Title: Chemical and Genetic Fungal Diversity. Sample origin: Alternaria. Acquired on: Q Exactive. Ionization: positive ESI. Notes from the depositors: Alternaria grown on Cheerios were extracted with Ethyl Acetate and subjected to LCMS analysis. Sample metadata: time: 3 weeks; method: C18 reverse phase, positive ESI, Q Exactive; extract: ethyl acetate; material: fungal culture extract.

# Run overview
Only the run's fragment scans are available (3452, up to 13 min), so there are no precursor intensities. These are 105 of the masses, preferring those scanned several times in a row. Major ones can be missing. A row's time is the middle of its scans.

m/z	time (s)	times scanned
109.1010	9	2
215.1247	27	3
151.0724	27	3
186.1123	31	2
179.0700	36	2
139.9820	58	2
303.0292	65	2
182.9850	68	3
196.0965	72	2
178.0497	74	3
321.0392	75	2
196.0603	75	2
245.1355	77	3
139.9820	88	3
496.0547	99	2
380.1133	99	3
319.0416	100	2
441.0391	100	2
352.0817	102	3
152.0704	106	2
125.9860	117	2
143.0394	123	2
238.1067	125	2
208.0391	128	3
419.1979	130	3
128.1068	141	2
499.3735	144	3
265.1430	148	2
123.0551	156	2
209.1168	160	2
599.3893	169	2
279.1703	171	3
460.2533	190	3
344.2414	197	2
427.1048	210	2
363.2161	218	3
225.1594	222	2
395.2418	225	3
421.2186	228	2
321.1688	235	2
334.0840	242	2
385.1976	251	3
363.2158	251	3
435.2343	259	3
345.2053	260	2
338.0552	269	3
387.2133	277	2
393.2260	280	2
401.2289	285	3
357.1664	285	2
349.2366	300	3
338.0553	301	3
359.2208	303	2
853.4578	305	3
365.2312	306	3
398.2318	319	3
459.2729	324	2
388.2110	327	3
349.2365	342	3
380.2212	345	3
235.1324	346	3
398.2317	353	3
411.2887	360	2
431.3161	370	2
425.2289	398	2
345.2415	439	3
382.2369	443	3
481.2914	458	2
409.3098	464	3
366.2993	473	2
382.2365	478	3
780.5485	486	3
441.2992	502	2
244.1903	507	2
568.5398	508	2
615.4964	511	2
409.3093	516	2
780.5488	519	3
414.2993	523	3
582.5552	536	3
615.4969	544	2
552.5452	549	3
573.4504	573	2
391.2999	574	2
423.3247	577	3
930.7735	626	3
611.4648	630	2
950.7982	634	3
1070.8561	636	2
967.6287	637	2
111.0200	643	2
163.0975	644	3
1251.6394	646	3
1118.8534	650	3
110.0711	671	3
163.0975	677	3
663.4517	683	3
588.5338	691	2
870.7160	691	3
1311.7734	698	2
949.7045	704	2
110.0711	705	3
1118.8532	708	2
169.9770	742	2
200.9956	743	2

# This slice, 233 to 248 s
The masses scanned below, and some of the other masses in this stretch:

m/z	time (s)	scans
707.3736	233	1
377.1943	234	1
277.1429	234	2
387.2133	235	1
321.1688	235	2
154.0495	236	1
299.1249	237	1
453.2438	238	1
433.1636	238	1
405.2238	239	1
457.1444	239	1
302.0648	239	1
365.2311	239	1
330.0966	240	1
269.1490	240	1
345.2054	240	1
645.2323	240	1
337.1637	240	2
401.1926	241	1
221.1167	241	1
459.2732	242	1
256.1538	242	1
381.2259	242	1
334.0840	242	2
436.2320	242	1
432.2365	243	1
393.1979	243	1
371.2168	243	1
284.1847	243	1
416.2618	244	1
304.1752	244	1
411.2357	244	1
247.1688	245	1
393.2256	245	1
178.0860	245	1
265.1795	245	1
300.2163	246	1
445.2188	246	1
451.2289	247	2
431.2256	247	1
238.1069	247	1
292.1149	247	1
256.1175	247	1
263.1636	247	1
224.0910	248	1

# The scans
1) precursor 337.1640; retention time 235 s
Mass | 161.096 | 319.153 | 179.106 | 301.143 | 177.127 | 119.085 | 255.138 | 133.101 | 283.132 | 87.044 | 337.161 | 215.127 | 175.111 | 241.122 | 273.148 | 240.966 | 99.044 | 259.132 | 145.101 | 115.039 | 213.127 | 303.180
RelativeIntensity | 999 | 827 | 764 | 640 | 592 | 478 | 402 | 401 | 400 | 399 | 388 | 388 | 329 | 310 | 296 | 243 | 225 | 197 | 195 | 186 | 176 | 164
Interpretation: C18H25O6+; most likely C18H24O6 as [M+H]+. No structure assigned. (p = 0.74).
Ranked candidates for C18H24O6 [M+H]+: Dihydrotetrodecamycin, CC1OC(=O)C2=C1OC1C(O)C3(O)CCCCC3C(C)(C2=O)C1C: 0.05 | CC(CCC(=O)O)C1=CCC2(C)OC3=C(CC12)C(=O)C(O)CC3O (in silico): 0.03 | none of these: 0.92
Peak formulas, by exact mass: 87.044: C4H7O2+ | 99.044: C5H7O2+ | 115.039: C5H7O3+ | 119.085: C9H11+ | 133.101: C10H13+ | 145.101: C11H13+ | 161.096: C11H13O+ | 175.111: C12H15O+ | 177.127: C12H17O+ | 179.106: C11H15O2+ | 213.127: C15H17O+ | 215.127: C11H19O4+ | 241.122: C16H17O2+ | 255.138: C17H19O2+ | 259.132: C16H19O3+ loss of C2H6O3 | 273.148: C17H21O3+ loss of CH2O2 + H2O | 283.132: C18H19O3+ loss of 3 H2O | 301.143: C18H21O4+ loss of 2 H2O | 319.153: C18H23O5+ loss of H2O | 337.161: C18H25O6+ precursor

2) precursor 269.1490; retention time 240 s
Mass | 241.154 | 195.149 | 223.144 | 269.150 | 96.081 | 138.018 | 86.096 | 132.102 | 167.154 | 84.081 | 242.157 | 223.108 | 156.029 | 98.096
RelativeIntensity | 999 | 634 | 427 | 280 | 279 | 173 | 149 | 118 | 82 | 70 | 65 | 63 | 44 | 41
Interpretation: Composition C13H21N2O4+; not identified further. (p = 0.97).
Peak formulas, by exact mass: 84.081: C5H10N+ | 86.096: C5H12N+ | 96.081: C6H10N+ | 98.096: C6H12N+ | 132.102: C6H14NO2+ | 138.018: C6H4NO3+ | 156.029: C6H6NO4+ | 167.154: C10H19N2+ | 195.149: C11H19N2O+ loss of C2H2O3 | 223.108: C11H15N2O3+ loss of C2H6O | 223.144: C12H19N2O2+ loss of CH2O2 | 241.154: C12H21N2O3+ loss of CO | 269.150: C13H21N2O4+ precursor

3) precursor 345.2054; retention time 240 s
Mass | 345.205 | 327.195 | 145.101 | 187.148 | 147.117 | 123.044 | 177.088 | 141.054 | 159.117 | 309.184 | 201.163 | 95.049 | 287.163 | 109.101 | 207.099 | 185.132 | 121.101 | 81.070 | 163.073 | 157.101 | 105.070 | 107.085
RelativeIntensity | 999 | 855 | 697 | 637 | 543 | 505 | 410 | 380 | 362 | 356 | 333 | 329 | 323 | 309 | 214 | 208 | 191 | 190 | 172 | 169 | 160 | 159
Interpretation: Composition C21H29O4+; not identified further. (p = 1.00).
Peak formulas, by exact mass: 81.070: C6H9+ | 95.049: C6H7O+ | 105.070: C8H9+ | 107.085: C8H11+ | 109.101: C8H13+ | 123.044: C7H7O2+ | 141.054: C7H9O3+ | 145.101: C11H13+ | 147.117: C11H15+ | 157.101: C12H13+ | 159.117: C12H15+ | 185.132: C14H17+ | 187.148: C14H19+ | 201.163: C15H21+ | 287.163: C18H23O3+ loss of C3H6O | 309.184: C21H25O2+ loss of 2 H2O | 327.195: C21H27O3+ loss of H2O | 345.205: C21H29O4+ precursor

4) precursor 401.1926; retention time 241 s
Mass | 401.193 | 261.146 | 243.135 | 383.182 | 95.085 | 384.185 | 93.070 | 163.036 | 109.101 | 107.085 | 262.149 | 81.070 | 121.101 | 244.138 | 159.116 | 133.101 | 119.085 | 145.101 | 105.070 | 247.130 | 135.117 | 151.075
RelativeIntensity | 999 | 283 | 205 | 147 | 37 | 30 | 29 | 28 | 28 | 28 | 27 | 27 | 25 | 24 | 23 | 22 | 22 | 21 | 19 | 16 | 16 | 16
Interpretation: C21H30NaO6+; most likely C21H30O6 as [M+Na]+. No structure assigned. (p = 0.98).
Peak formulas, by exact mass: 81.070: C6H9+ | 93.070: C7H9+ | 95.085: C7H11+ | 105.070: C8H9+ | 107.085: C8H11+ | 109.101: C8H13+ | 119.085: C9H11+ | 133.101: C10H13+ | 135.117: C10H15+ | 145.101: C11H13+ | 151.075: C9H11O2+ | 159.116: C12H15+ | 163.036: C7H8NaO3+ | 243.135: C14H20NaO2+ | 247.130: C13H20NaO3+ | 261.146: C14H22NaO3+ | 383.182: C21H28NaO5+ loss of H2O | 401.193: C21H30NaO6+ precursor

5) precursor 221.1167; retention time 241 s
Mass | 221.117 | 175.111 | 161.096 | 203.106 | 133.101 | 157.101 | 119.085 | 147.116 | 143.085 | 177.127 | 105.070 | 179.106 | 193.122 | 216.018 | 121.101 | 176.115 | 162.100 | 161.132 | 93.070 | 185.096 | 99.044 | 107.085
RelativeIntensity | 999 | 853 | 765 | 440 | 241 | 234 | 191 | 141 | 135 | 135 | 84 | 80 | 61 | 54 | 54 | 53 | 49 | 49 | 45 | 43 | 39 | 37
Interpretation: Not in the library, but it fragments like Terrecyclic Acid (C=C1C(=O)CC2C3CCC(C(=O)O)C12CC3(C)C) offset by -28.0313 = -C2H4. Likely C13H16O3, observed as [M+H]+. The scaffold is a hypothesis.
Peak formulas, by exact mass: 93.070: C7H9+ | 105.070: C8H9+ | 107.085: C8H11+ | 119.085: C9H11+ | 133.101: C10H13+ loss of C3H4O3 | 143.085: C11H11+ loss of C2H6O3 | 147.116: C11H15+ loss of C2H2O3 | 157.101: C12H13+ loss of CH2O2 + H2O | 161.096: C11H13O+ loss of C2H4O2 | 175.111: C12H15O+ loss of CH2O2 | 177.127: C12H17O+ loss of CO2 | 179.106: C11H15O2+ loss of C2H2O | 185.096: C13H13O+ loss of 2 H2O | 193.122: C12H17O2+ loss of CO | 203.106: C13H15O2+ loss of H2O | 221.117: C13H17O3+ precursor

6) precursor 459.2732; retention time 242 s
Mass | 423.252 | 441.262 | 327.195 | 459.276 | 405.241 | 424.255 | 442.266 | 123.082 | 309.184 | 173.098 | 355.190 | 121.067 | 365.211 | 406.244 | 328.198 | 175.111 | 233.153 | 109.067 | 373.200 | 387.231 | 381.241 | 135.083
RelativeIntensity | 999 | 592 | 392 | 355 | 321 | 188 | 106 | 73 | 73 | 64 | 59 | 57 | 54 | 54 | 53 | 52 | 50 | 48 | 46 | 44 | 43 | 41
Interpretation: Composition C27H39O6+; not identified further. (p = 0.99). Likely class: Steroids and steroid derivatives.
Peak formulas, by exact mass: 175.111: C12H15O+ | 233.153: C15H21O2+ | 309.184: C21H25O2+ | 327.195: C21H27O3+ | 355.190: C22H27O4+ | 365.211: C24H29O3+ | 373.200: C22H29O5+ loss of C5H10O | 381.241: C25H33O3+ loss of C2H6O3 | 387.231: C27H31O2+ | 405.241: C27H33O3+ loss of 3 H2O | 423.252: C27H35O4+ loss of 2 H2O | 441.262: C27H37O5+ loss of H2O | 459.276: C27H39O6+ precursor

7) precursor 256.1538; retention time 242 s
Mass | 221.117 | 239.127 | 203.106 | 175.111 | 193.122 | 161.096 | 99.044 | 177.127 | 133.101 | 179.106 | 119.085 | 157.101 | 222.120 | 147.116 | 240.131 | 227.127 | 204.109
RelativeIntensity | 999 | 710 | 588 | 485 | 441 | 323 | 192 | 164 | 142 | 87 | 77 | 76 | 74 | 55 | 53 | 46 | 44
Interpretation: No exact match. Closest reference: Ambrosic acid, C=C(C(=O)O)C1CC2(C)C(=O)CCC23OC1CC3C ([M+NH4]+ 282.1700), shifted by -26.0157 (-C2H2). So [M+NH4]+ of C13H18O4. The formula is firmer than the structure.
Peak formulas, by exact mass: 99.044: C5H7O2+ | 119.085: C9H11+ | 133.101: C10H13+ | 147.116: C11H15+ | 157.101: C12H13+ | 161.096: C11H13O+ | 175.111: C12H15O+ | 177.127: C12H17O+ loss of CH5NO3 | 193.122: C12H17O2+ loss of CH5NO2 | 203.106: C13H15O2+ loss of 2 H2O + NH3 | 221.117: C13H17O3+ loss of H2O + NH3 | 239.127: C13H19O4+ loss of NH3

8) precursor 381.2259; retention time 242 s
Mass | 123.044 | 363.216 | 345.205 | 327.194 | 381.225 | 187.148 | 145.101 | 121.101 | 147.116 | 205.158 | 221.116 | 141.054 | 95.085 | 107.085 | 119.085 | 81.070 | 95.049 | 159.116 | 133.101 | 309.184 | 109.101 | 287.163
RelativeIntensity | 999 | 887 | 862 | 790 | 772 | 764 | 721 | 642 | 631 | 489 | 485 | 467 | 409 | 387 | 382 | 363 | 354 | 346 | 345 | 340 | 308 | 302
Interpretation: Composition C21H33O6+; not identified further. (p = 0.99). Likely class: Prenol lipids.
Peak formulas, by exact mass: 81.070: C6H9+ | 95.049: C6H7O+ | 95.085: C7H11+ | 107.085: C8H11+ | 109.101: C8H13+ | 119.085: C9H11+ | 123.044: C7H7O2+ | 133.101: C10H13+ | 141.054: C7H9O3+ | 145.101: C11H13+ | 147.116: C11H15+ | 159.116: C12H15+ | 187.148: C14H19+ | 205.158: C14H21O+ | 287.163: C18H23O3+ | 309.184: C21H25O2+ | 327.194: C21H27O3+ loss of 3 H2O | 345.205: C21H29O4+ loss of 2 H2O | 363.216: C21H31O5+ loss of H2O | 381.225: C21H33O6+ precursor

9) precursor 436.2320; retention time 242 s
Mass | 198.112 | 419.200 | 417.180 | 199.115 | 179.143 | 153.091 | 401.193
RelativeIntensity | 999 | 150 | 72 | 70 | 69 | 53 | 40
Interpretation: Tentative formulas, best first: C23H34NO7+ 0.50. Under C23H34NO7+: assigned product ions: 198.112 C10H16NO3+, 179.143 C12H19O+, 153.091 C9H13O2+. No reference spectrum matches.

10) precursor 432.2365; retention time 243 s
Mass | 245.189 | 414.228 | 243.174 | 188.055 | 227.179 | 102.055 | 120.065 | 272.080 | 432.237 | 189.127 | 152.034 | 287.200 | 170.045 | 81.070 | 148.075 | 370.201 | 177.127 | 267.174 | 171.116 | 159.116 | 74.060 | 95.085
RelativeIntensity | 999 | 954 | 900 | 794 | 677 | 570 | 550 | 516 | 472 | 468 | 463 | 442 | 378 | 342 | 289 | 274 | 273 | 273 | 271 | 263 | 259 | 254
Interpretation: Ion formula probably C24H34NO6+. (p = 0.63).
Peak formulas, by exact mass: 74.060: C3H8NO+ | 81.070: C6H9+ | 95.085: C7H11+ | 102.055: C4H8NO2+ | 120.065: C4H10NO3+ | 148.075: C9H10NO+ | 152.034: C7H6NO3+ | 159.116: C12H15+ | 170.045: C7H8NO4+ | 171.116: C13H15+ | 177.127: C12H17O+ | 188.055: C7H10NO5+ | 189.127: C13H17O+ | 227.179: C17H23+ | 243.174: C17H23O+ | 245.189: C17H25O+ | 267.174: C19H23O+ | 287.200: C19H27O2+ | 370.201: C22H28NO4+ loss of C2H6O2 | 414.228: C24H32NO5+ loss of H2O | 432.237: C24H34NO6+ precursor

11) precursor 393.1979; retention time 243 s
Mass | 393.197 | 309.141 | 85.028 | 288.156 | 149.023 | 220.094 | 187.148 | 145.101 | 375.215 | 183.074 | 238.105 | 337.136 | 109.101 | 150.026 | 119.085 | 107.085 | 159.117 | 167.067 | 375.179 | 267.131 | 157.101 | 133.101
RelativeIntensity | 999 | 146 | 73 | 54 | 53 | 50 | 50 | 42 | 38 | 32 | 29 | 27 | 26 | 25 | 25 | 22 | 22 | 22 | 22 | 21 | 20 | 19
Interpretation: C18H30N2NaO6+; most likely C18H30N2O6 as [M+Na]+. No structure assigned. A better scan would help confirm this. (p = 0.72).
Ranked candidates for C18H30N2O6 [M+Na]+: CC(C)OCCOCc1ccc(OCC(O)CN(N=O)C(C)C)cc1O (in silico): 0.06 | CC(C)OCCOCc1ccc(OCC(O)CN(N=O)C(C)C)c(O)c1 (in silico): 0.03 | CC(CO)OCCOCc1ccc(OCC(O)CN(N=O)C(C)C)cc1 (in silico): 0.03 | none of these: 0.88
Peak formulas, by exact mass: 85.028: C4H5O2+ | 107.085: C8H11+ | 109.101: C8H13+ | 119.085: C9H11+ | 133.101: C10H13+ | 145.101: C11H13+ | 149.023: C8H5O3+ | 157.101: C12H13+ | 159.117: C12H15+ | 167.067: C7H12NaO3+ | 183.074: C6H12N2NaO3+ | 187.148: C14H19+ | 220.094: C10H15NNaO3+ | 238.105: C10H17NNaO4+ | 267.131: C11H20N2NaO4+ | 288.156: C15H23NNaO3+ | 309.141: C13H22N2NaO5+ loss of C5H8O | 337.136: C14H22N2NaO6+ loss of C4H8 | 393.197: C18H30N2NaO6+ precursor

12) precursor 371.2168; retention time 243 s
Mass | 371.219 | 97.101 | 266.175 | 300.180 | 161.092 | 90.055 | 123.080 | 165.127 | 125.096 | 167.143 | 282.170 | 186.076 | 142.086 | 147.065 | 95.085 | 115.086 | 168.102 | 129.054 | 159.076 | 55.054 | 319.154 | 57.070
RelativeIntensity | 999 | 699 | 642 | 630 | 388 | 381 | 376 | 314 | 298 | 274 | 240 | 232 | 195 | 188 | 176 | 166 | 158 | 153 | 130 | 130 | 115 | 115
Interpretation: Elutes with scan 11, and the two masses fit one molecule, C18H30N2O6, as [M+Na]+ there and [M+H]+ here. So this ion is probably C18H31N2O6+.
Peak formulas, by exact mass: 55.054: C4H7+ | 57.070: C4H9+ | 90.055: C3H8NO2+ | 95.085: C7H11+ | 97.101: C7H13+ | 115.086: C5H11N2O+ | 123.080: C8H11O+ | 125.096: C8H13O+ | 129.054: C6H9O3+ | 142.086: C7H12NO2+ | 147.065: C6H11O4+ | 159.076: C6H11N2O3+ | 161.092: C6H13N2O3+ | 165.127: C11H17O+ | 167.143: C11H19O+ | 168.102: C9H14NO2+ | 186.076: C8H12NO4+ | 266.175: C15H24NO3+ | 282.170: C15H24NO4+ loss of C3H7NO2 | 300.180: C15H26NO5+ loss of C3H5NO | 371.219: C18H31N2O6+ precursor

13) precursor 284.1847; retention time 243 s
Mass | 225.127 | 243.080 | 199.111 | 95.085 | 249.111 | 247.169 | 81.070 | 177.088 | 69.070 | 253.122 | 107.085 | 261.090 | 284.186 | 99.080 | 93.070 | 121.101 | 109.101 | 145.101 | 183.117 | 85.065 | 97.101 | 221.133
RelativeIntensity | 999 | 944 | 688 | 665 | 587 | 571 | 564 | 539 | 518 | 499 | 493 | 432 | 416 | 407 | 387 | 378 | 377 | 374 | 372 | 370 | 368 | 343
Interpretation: Composition C15H26NO4+; not identified further. (p = 0.96).
Peak formulas, by exact mass: 69.070: C5H9+ | 81.070: C6H9+ | 85.065: C5H9O+ | 93.070: C7H9+ | 95.085: C7H11+ | 97.101: C7H13+ | 99.080: C6H11O+ | 107.085: C8H11+ | 109.101: C8H13+ | 145.101: C11H13+ | 183.117: C14H15+ | 199.111: C14H15O+ | 284.186: C15H26NO4+ precursor

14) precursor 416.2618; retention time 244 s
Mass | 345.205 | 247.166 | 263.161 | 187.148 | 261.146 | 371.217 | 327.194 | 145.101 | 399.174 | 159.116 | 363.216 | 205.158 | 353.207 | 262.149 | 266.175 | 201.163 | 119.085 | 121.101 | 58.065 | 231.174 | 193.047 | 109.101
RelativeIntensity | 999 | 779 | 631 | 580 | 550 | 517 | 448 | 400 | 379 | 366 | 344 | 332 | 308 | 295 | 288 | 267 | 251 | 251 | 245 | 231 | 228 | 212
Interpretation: Ion formula probably C21H38NO7+. (p = 0.81).
Peak formulas, by exact mass: 109.101: C8H13+ | 119.085: C9H11+ | 145.101: C11H13+ | 159.116: C12H15+ | 187.148: C14H19+ | 201.163: C15H21+ | 205.158: C14H21O+ | 266.175: C15H24NO3+ | 327.194: C21H27O3+ | 345.205: C21H29O4+ | 363.216: C21H31O5+ loss of 2 H2O + NH3

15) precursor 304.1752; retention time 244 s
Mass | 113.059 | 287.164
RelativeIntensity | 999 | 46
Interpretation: C14H26NO6+; most likely C14H22O6 as [M+NH4]+. No structure assigned. (p = 0.88). Likely class: Carboxylic acids and derivatives.
Ranked candidates for C14H22O6 [M+NH4]+: C=C(C)C(=O)OCCOCCOCCOC(=O)C(=C)C: 0.60 | none of these: 0.40
Peak formulas, by exact mass: 113.059: C6H9O2+

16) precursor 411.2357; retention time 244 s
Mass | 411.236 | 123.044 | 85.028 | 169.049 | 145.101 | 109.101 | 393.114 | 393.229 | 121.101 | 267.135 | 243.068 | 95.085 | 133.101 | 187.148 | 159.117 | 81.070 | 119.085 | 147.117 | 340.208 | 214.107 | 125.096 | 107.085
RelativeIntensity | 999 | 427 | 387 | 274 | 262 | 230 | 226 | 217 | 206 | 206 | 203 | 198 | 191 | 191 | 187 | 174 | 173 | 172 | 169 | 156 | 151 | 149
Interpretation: Small ions: 169.049 C8H9O4+, 159.117 C12H15+, 147.117 C11H15+, 145.101 C11H13+, 133.101 C10H13+, 125.096 C8H13O+, 123.044 C7H7O2+, 119.085 C9H11+, 109.101 C8H13+, 107.085 C8H11+, 95.085 C7H11+, 85.028 C4H5O2+, 81.070 C6H9+. Formula: undetermined. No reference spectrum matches.

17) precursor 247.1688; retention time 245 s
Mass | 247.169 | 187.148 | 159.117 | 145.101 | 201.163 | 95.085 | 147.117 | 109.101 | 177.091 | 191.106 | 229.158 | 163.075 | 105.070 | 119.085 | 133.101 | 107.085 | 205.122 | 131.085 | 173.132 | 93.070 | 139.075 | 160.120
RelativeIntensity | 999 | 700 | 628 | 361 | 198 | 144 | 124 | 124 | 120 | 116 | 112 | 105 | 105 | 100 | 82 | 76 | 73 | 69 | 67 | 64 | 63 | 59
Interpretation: Composition C16H23O2+; not identified further. (p = 1.00).
Peak formulas, by exact mass: 93.070: C7H9+ | 95.085: C7H11+ | 105.070: C8H9+ | 107.085: C8H11+ | 109.101: C8H13+ | 119.085: C9H11+ | 131.085: C10H11+ | 133.101: C10H13+ | 139.075: C8H11O2+ | 145.101: C11H13+ | 147.117: C11H15+ | 159.117: C12H15+ loss of C4H8O2 | 163.075: C10H11O2+ loss of C6H12 | 173.132: C13H17+ loss of C3H6O2 | 177.091: C11H13O2+ loss of C5H10 | 187.148: C14H19+ loss of C2H4O2 | 191.106: C12H15O2+ loss of C4H8 | 201.163: C15H21+ loss of CH2O2 | 205.122: C13H17O2+ loss of C3H6 | 229.158: C16H21O+ loss of H2O | 247.169: C16H23O2+ precursor

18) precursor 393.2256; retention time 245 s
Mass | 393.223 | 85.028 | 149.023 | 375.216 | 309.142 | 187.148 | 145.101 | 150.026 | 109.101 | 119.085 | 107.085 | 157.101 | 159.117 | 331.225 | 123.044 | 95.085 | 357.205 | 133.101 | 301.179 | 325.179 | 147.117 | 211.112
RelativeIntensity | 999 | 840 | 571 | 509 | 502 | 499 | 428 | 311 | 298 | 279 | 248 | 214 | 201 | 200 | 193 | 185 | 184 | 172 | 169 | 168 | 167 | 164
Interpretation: C22H33O6+; most likely C22H32O6 as [M+H]+. No structure assigned. (p = 0.95).
Peak formulas, by exact mass: 85.028: C4H5O2+ | 95.085: C7H11+ | 107.085: C8H11+ | 109.101: C8H13+ | 119.085: C9H11+ | 123.044: C7H7O2+ | 133.101: C10H13+ | 145.101: C11H13+ | 147.117: C11H15+ | 149.023: C8H5O3+ | 157.101: C12H13+ | 159.117: C12H15+ | 187.148: C14H19+ | 211.112: C15H15O+ | 301.179: C19H25O3+ loss of C3H8O3 | 325.179: C21H25O3+ | 357.205: C22H29O4+ loss of 2 H2O | 375.216: C22H31O5+ loss of H2O | 393.223: C22H33O6+ precursor

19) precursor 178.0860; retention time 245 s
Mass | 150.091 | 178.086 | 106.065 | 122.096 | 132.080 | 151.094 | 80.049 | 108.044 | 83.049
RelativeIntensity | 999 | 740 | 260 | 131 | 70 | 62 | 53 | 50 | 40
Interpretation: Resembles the [M+H]+ spectrum of 6-Amino-2H-chromen-2-one (Nc1ccc2oc(=O)ccc2c1, m/z 162.0550); the precursor differs by +CH4. So [M+H]+ of C10H11NO2. The scaffold is a hypothesis.
Peak formulas, by exact mass: 106.065: C7H8N+ loss of C3H4O2 | 122.096: C8H12N+ loss of C2O2 | 132.080: C9H10N+ loss of CH2O2 | 150.091: C9H12NO+ loss of CO | 178.086: C10H12NO2+ precursor

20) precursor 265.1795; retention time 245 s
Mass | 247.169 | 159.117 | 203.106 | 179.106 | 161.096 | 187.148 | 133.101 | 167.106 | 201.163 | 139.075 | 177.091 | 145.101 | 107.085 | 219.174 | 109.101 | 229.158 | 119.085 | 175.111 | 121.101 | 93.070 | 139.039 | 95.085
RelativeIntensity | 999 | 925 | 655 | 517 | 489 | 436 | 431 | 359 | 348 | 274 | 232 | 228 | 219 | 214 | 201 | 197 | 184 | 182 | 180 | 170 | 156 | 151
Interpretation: Composition C16H25O3+; not identified further. (p = 0.99).
Peak formulas, by exact mass: 93.070: C7H9+ | 95.085: C7H11+ | 107.085: C8H11+ | 109.101: C8H13+ | 119.085: C9H11+ | 133.101: C10H13+ | 139.039: C7H7O3+ | 139.075: C8H11O2+ | 145.101: C11H13+ | 159.117: C12H15+ | 161.096: C11H13O+ | 167.106: C10H15O2+ loss of C6H10O | 175.111: C12H15O+ loss of C4H10O2 | 177.091: C11H13O2+ loss of C5H12O | 179.106: C11H15O2+ loss of C5H10O | 187.148: C14H19+ loss of C2H6O3 | 201.163: C15H21+ loss of CH2O2 + H2O | 203.106: C13H15O2+ | 219.174: C15H23O+ loss of CH2O2 | 229.158: C16H21O+ loss of 2 H2O | 247.169: C16H23O2+ loss of H2O

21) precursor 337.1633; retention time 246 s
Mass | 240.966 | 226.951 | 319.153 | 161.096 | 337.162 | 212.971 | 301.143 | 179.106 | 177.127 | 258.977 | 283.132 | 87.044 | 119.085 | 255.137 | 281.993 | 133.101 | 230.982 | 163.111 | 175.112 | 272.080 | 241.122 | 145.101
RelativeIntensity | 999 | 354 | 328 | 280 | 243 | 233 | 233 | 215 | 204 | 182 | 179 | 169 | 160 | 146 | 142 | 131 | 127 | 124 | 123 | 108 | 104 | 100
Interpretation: C18H25O6+; most likely C18H24O6 as [M+H]+. No structure assigned. (p = 0.72).
Ranked candidates for C18H24O6 [M+H]+: Dihydrotetrodecamycin, CC1OC(=O)C2=C1OC1C(O)C3(O)CCCCC3C(C)(C2=O)C1C: 0.05 | CC(CCC(=O)O)C1=CCC2(C)OC3=C(CC12)C(=O)C(O)CC3O (in silico): 0.03 | none of these: 0.92
Peak formulas, by exact mass: 87.044: C4H7O2+ | 119.085: C9H11+ | 133.101: C10H13+ | 145.101: C11H13+ | 161.096: C11H13O+ | 163.111: C11H15O+ | 175.112: C12H15O+ | 177.127: C12H17O+ | 179.106: C11H15O2+ | 241.122: C16H17O2+ | 255.137: C17H19O2+ | 283.132: C18H19O3+ loss of 3 H2O | 301.143: C18H21O4+ loss of 2 H2O | 319.153: C18H23O5+ loss of H2O | 337.162: C18H25O6+ precursor

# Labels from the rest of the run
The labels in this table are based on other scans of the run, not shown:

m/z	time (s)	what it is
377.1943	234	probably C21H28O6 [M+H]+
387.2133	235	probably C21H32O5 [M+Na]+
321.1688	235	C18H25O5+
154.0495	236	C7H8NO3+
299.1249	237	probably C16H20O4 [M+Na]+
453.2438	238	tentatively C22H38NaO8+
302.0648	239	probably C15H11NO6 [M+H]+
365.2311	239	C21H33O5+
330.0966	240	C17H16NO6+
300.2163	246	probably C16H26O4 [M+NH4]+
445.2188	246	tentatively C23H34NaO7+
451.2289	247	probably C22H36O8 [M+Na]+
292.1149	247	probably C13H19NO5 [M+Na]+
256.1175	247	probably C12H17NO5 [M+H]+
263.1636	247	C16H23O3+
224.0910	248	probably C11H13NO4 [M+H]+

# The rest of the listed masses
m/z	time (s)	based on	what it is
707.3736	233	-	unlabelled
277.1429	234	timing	probably [M+H]+ of the molecule that gives 299.1249 (C16H20O4)
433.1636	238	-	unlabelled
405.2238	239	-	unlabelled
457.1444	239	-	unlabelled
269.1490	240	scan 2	C13H21N2O4+
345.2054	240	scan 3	C21H29O4+
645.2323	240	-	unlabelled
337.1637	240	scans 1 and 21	probably C18H24O6 [M+H]+
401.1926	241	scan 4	probably C21H30O6 [M+Na]+
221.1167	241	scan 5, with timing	probably [M+H-H2O]+ of the molecule that gives 256.1538 (C13H18O4)
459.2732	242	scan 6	C27H39O6+
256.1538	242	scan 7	probably C13H18O4 [M+NH4]+
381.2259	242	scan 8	C21H33O6+
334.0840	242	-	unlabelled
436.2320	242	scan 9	unlabelled
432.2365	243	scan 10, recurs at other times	tentatively C24H34NO6+ (perhaps background, or a peak's tail)
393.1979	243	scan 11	probably C18H30N2O6 [M+Na]+
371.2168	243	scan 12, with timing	probably [M+H]+ of the molecule that gives 393.1979 (C18H30N2O6)
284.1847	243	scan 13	C15H26NO4+
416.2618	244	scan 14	tentatively C21H38NO7+
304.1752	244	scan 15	probably C14H22O6 [M+NH4]+
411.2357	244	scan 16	unlabelled
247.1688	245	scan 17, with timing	probably [M+H-2H2O]+ of the molecule that gives 300.2163 (C16H26O4)
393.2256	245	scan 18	probably C22H32O6 [M+H]+
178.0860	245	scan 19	probably C10H11NO2 [M+H]+
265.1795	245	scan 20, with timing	probably [M+H-H2O]+ of the molecule that gives 300.2163 (C16H26O4)
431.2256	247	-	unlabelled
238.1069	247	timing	probably [M+H-H2O]+ of the molecule that gives 256.1175 (C12H17NO5)

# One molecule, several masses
- At 237 s, 2 masses probably come from one molecule, C16H20O4: 299.1249 [M+Na]+ and 277.1429 [M+H]+.
- At 242 s, 2 masses probably come from one molecule, C13H18O4: 256.1538 [M+NH4]+ and 221.1167 [M+H-H2O]+.
- At 243 s, 2 masses probably come from one molecule, C18H30N2O6: 393.1979 [M+Na]+ and 371.2168 [M+H]+.
- At 246 s, 3 masses probably come from one molecule, C16H26O4: 300.2163 [M+NH4]+, 265.1795 [M+H-H2O]+ and 247.1688 [M+H-2H2O]+.
- At 247 s, 2 masses probably come from one molecule, C12H17NO5: 256.1175 [M+H]+ and 238.1069 [M+H-H2O]+.